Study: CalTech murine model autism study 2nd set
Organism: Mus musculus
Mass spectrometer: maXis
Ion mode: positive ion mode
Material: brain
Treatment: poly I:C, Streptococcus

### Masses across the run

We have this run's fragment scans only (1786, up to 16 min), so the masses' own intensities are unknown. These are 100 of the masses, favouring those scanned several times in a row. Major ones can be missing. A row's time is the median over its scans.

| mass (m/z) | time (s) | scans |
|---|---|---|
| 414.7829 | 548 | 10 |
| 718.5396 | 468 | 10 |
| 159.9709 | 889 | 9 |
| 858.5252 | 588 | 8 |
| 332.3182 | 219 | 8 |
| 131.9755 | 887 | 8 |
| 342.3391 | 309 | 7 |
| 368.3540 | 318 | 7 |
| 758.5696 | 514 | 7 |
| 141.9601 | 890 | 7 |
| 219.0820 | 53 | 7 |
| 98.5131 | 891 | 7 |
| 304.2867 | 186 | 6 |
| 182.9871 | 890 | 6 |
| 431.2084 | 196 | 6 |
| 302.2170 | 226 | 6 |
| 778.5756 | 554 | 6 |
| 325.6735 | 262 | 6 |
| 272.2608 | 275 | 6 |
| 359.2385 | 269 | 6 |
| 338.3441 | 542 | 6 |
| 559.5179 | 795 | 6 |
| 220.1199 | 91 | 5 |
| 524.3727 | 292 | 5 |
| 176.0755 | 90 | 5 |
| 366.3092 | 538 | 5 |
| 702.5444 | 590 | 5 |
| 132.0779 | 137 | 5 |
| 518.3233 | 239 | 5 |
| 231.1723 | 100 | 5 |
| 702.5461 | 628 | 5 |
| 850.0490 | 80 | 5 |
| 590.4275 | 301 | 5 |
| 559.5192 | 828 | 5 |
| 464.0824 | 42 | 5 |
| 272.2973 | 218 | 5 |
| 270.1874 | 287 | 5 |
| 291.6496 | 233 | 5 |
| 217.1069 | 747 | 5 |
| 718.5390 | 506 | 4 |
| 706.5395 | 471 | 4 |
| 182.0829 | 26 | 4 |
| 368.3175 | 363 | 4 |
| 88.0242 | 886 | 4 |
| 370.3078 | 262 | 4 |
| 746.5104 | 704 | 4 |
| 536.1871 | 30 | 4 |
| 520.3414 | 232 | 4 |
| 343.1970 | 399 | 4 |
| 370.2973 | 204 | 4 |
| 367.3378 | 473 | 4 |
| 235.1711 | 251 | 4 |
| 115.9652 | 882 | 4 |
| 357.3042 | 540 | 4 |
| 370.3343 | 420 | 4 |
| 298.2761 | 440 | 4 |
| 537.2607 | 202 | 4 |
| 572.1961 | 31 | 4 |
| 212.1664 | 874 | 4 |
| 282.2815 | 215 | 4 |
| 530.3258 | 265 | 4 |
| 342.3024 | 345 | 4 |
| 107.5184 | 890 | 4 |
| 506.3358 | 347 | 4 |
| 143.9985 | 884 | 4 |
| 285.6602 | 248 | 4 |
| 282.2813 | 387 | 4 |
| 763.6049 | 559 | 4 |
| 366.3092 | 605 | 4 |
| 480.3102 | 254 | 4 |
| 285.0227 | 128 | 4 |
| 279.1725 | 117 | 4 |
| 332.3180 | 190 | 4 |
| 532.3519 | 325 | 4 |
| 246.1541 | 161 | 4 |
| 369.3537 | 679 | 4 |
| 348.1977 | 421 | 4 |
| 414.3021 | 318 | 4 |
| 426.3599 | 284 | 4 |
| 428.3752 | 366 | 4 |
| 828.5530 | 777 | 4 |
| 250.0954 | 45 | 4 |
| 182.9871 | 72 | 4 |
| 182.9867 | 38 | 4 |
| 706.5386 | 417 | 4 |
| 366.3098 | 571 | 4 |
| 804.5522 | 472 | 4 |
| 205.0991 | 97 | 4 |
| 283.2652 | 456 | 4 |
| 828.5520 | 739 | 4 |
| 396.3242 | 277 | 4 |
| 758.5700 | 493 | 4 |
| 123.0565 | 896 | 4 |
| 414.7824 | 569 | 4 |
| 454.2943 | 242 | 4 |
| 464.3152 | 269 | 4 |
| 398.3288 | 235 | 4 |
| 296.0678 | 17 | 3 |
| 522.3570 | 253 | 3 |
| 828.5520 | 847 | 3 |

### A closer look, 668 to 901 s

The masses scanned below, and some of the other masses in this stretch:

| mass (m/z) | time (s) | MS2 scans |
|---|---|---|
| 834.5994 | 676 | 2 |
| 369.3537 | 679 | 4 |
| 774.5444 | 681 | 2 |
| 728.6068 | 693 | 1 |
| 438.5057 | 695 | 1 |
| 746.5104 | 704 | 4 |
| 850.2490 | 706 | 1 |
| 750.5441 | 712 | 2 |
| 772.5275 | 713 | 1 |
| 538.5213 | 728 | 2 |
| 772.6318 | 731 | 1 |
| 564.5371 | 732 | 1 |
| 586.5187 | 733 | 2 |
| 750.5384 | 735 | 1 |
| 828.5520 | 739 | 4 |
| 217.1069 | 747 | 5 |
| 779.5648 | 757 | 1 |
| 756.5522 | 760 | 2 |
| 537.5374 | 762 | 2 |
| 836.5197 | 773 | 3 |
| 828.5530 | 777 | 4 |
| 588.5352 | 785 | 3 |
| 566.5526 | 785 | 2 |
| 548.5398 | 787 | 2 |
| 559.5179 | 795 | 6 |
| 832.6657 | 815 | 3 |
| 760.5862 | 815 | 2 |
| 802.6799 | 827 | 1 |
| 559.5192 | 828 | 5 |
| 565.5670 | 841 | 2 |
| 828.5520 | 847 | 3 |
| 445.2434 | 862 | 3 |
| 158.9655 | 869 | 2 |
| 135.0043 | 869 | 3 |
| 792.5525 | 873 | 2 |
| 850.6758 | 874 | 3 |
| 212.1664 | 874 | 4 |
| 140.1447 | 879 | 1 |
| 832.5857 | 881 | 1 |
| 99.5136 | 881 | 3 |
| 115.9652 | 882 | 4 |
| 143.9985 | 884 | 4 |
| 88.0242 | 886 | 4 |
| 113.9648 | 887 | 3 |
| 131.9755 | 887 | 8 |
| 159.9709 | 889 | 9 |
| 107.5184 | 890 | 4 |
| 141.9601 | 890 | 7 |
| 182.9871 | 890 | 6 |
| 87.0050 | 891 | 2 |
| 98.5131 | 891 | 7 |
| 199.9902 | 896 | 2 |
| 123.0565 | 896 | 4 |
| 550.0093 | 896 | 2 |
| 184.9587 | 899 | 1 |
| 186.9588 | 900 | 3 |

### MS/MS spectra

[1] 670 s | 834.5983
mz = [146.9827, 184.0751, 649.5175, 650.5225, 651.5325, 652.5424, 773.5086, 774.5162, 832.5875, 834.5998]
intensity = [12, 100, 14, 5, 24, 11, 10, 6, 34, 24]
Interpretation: C48H85NO8P+; most likely C48H84NO8P as [M+H]+. No structure assigned.

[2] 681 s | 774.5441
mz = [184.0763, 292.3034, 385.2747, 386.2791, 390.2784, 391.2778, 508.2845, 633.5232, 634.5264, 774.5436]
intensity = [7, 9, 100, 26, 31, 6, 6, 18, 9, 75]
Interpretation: The ion is C45H77NO7P+.
Peak formulas, by exact mass:
  m/z 774.5436 C45H77NO7P+ precursor
  m/z 508.2845 C27H43NO6P+
  m/z 292.3034 C20H38N+

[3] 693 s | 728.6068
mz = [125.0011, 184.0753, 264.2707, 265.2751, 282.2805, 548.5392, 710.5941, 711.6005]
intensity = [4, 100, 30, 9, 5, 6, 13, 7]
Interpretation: The fragments point to hexosylceramide: HexCer 18:1;O2/18:0, C42H81NO8, [M+H]+. Double-bond positions are not determined.
Peak formulas, by exact mass:
  m/z 710.5941 C42H80NO7+
  m/z 548.5392 C36H70NO2+
  m/z 282.2805 C18H36NO+
  m/z 264.2707 C18H34N+

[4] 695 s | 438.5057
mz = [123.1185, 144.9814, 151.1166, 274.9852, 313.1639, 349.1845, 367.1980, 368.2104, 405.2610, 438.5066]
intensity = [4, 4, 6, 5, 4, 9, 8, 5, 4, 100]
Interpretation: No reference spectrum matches. No formula scored well. Small ions: 123.1185 C9H15+.

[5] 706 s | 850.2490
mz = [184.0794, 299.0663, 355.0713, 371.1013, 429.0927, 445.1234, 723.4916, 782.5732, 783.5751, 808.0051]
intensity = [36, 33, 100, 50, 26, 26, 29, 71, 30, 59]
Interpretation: Likely siloxane background ion. This scan alone may not settle the call.

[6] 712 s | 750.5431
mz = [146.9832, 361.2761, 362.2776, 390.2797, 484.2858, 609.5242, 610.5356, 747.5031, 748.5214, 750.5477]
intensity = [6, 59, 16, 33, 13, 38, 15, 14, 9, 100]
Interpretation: The ion is C43H77NO7P+.
Peak formulas, by exact mass:
  m/z 750.5477 C43H77NO7P+ precursor
  m/z 610.5356 C37H73NO3P+
  m/z 484.2858 C25H43NO6P+
  m/z 361.2761 C23H37O3+
  m/z 146.9832 C4H4O4P+

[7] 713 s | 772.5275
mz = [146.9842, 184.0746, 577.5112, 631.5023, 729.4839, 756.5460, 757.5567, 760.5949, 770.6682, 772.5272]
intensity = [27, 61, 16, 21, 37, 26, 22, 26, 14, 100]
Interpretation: The ion is C43H76NNaO7P+. Class: Glycerophospholipids. This ion alone may not settle the call.
Peak formulas, by exact mass:
  m/z 772.5272 C43H76NNaO7P+ precursor
  m/z 729.4839 C41H71NaO7P+

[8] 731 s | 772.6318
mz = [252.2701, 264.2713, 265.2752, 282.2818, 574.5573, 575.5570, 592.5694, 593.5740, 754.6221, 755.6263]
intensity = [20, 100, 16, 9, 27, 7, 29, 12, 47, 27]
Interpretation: C44H86NO9+; most likely C44H85NO9 as [M+H]+. No structure assigned.
Peak formulas, by exact mass:
  m/z 754.6221 C44H84NO8+
  m/z 592.5694 C38H74NO3+
  m/z 575.5570 C42H71+
  m/z 574.5573 C38H72NO2+
  m/z 282.2818 C18H36NO+
  m/z 264.2713 C18H34N+
  m/z 252.2701 C17H34N+

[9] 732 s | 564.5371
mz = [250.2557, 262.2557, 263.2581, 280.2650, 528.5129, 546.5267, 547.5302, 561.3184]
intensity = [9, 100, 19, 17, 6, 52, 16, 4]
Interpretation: C36H70NO3+; most likely C36H69NO3 as [M+H]+. No structure assigned.
Peak formulas, by exact mass:
  m/z 546.5267 C36H68NO2+
  m/z 528.5129 C36H66NO+
  m/z 280.2650 C18H34NO+
  m/z 262.2557 C18H32N+
  m/z 250.2557 C17H32N+

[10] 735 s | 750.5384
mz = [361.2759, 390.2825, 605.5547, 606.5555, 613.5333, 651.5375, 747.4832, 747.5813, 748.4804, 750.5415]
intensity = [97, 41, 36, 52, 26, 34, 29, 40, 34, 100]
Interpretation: Tentative composition C43H77NO7P+. This scan alone may not settle the call.
Peak formulas, by exact mass:
  m/z 750.5415 C43H77NO7P+ precursor
  m/z 651.5375 C43H71O4+
  m/z 613.5333 C37H74O4P+
  m/z 605.5547 C39H73O4+
  m/z 361.2759 C23H37O3+

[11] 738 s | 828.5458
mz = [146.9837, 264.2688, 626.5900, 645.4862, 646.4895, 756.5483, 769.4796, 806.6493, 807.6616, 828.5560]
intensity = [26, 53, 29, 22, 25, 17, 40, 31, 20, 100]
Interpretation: Tentative composition C46H80NNaO8P+. This scan alone may not settle the call.
Peak formulas, by exact mass:
  m/z 828.5560 C46H80NNaO8P+ precursor
  m/z 769.4796 C43H71NaO8P+

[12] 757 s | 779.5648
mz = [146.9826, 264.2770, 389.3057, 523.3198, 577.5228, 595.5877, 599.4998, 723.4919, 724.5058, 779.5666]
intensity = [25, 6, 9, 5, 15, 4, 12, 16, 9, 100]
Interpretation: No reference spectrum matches. No formula scored well. Neutral losses: C6H12O6 to 599.4998.

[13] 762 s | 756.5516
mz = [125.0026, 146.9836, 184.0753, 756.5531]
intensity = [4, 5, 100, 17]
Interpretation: C42H79NO8P+; most likely C42H78NO8P as [M+H]+. No structure assigned. Class: Glycerophospholipids. This scan alone may not settle the call.
Peak formulas, by exact mass:
  m/z 756.5531 C42H79NO8P+ precursor
  m/z 146.9836 C4H4O4P+

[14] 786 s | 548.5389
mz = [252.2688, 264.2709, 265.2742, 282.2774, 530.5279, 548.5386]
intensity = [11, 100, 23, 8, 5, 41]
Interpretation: The ion is C36H70NO2+. Class: Sphingolipids.
Peak formulas, by exact mass:
  m/z 548.5386 C36H70NO2+ precursor
  m/z 530.5279 C36H68NO+
  m/z 282.2774 C18H36NO+
  m/z 264.2709 C18H34N+
  m/z 252.2688 C17H34N+

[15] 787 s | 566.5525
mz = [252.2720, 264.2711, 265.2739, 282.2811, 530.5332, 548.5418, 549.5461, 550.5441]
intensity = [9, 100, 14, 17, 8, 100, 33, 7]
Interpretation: Fragments are those of a ceramide. Mass fits Cer 18:1;O2/18:0, C36H71NO3, as [M+H]+. Double-bond positions are not determined.
Peak formulas, by exact mass:
  m/z 548.5418 C36H70NO2+
  m/z 530.5332 C36H68NO+
  m/z 282.2811 C18H36NO+
  m/z 264.2711 C18H34N+
  m/z 252.2720 C17H34N+

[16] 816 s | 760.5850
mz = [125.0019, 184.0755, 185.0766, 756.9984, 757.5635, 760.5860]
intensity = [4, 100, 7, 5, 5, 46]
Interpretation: C42H83NO8P+; most likely C42H82NO8P as [M+H]+. No structure assigned. Class: Glycerophospholipids.
Peak formulas, by exact mass:
  m/z 760.5860 C42H83NO8P+ precursor
  m/z 125.0019 C2H6O4P+

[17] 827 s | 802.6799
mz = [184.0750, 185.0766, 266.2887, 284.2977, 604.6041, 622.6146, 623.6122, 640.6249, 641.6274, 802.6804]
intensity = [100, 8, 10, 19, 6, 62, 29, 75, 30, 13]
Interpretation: C46H92NO9+ fits the precursor's mass; [M+H]+ of C46H91NO9. Structure not assigned.
Peak formulas, by exact mass:
  m/z 802.6804 C46H92NO9+ precursor
  m/z 640.6249 C40H82NO4+
  m/z 623.6122 C44H79O+
  m/z 622.6146 C40H80NO3+
  m/z 604.6041 C40H78NO2+
  m/z 284.2977 C18H38NO+
  m/z 266.2887 C18H36N+
  m/z 184.0750 C12H10NO+

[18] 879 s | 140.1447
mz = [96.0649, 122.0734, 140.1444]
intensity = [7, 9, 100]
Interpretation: Tentative composition C9H18N+. This scan alone may not settle the call.

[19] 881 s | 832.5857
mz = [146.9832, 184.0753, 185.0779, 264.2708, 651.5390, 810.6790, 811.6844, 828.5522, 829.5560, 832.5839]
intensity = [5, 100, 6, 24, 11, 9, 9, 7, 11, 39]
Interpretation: Probably PC 40:7, C48H82NO8P, as [M+H]+.
Peak formulas, by exact mass:
  m/z 832.5839 C48H83NO8P+ precursor
  m/z 264.2708 C18H34N+
  m/z 146.9832 C4H4O4P+

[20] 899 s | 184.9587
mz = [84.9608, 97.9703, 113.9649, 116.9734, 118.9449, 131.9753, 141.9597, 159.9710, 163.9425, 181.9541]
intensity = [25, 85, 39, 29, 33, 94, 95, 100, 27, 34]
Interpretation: Likely inorganic or metal-containing ion.

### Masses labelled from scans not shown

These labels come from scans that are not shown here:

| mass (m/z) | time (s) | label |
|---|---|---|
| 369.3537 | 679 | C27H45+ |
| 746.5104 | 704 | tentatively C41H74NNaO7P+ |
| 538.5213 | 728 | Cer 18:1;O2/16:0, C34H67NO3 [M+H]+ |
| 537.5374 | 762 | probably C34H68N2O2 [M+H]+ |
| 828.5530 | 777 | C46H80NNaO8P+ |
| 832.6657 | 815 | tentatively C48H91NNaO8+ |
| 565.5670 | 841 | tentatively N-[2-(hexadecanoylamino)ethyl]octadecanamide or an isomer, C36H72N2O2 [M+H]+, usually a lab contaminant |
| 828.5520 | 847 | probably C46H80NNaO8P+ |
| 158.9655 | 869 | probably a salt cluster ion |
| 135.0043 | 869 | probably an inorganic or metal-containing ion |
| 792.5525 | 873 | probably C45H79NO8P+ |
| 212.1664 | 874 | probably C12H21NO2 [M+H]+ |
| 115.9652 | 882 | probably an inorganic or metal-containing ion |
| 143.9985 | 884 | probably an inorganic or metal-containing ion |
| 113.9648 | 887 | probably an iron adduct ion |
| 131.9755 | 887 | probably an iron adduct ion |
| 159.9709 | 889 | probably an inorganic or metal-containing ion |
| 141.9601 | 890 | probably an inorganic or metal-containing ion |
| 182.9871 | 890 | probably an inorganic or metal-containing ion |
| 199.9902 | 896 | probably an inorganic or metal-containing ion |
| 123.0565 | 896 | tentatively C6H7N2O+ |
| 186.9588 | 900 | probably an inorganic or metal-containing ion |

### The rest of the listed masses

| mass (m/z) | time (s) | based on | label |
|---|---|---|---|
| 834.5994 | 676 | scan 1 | probably C48H84NO8P [M+H]+ |
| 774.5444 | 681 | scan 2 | C45H77NO7P+ |
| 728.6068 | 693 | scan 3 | HexCer 18:1;O2/18:0, C42H81NO8 [M+H]+ |
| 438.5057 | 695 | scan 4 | not assigned |
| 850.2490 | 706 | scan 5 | probably a siloxane background ion |
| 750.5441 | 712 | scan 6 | C43H77NO7P+ |
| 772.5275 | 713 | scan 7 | probably C43H76NNaO7P+ |
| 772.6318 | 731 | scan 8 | probably C44H85NO9 [M+H]+ |
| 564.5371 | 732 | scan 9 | probably C36H69NO3 [M+H]+ |
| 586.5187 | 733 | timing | probably [M+Na]+ of the molecule that gives 564.5371 (C36H69NO3) |
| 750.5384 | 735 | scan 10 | tentatively C43H77NO7P+ |
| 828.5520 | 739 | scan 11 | tentatively C46H80NNaO8P+ |
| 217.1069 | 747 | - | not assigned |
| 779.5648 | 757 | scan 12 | not assigned |
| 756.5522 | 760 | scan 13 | probably C42H78NO8P [M+H]+ |
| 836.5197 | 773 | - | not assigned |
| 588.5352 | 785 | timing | probably [M+Na]+ of the molecule that gives 566.5526 (Cer 18:1;O2/18:0) |
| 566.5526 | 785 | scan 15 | Cer 18:1;O2/18:0, C36H71NO3 [M+H]+ |
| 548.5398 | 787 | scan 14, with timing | probably [M+H-H2O]+ of the molecule that gives 566.5526 (Cer 18:1;O2/18:0) |
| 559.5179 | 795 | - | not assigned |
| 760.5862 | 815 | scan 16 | probably C42H82NO8P [M+H]+ |
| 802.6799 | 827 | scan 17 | probably C46H91NO9 [M+H]+ |
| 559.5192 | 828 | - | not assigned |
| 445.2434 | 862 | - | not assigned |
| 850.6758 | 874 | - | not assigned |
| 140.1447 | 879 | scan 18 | tentatively C9H18N+ |
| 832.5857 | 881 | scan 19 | likely PC 40:7, C48H82NO8P [M+H]+ |
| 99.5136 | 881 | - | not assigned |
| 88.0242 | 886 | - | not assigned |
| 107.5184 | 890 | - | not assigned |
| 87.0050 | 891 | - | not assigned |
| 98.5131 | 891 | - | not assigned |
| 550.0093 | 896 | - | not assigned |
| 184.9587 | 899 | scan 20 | probably an inorganic or metal-containing ion |

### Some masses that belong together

- At 732 s, 2 masses probably come from one molecule, C36H69NO3: 564.5371 [M+H]+ and 586.5187 [M+Na]+.
- At 785 s, 3 masses probably come from one molecule, Cer 18:1;O2/18:0 (C36H71NO3): 566.5526 [M+H]+, 588.5352 [M+Na]+ and 548.5398 [M+H-H2O]+.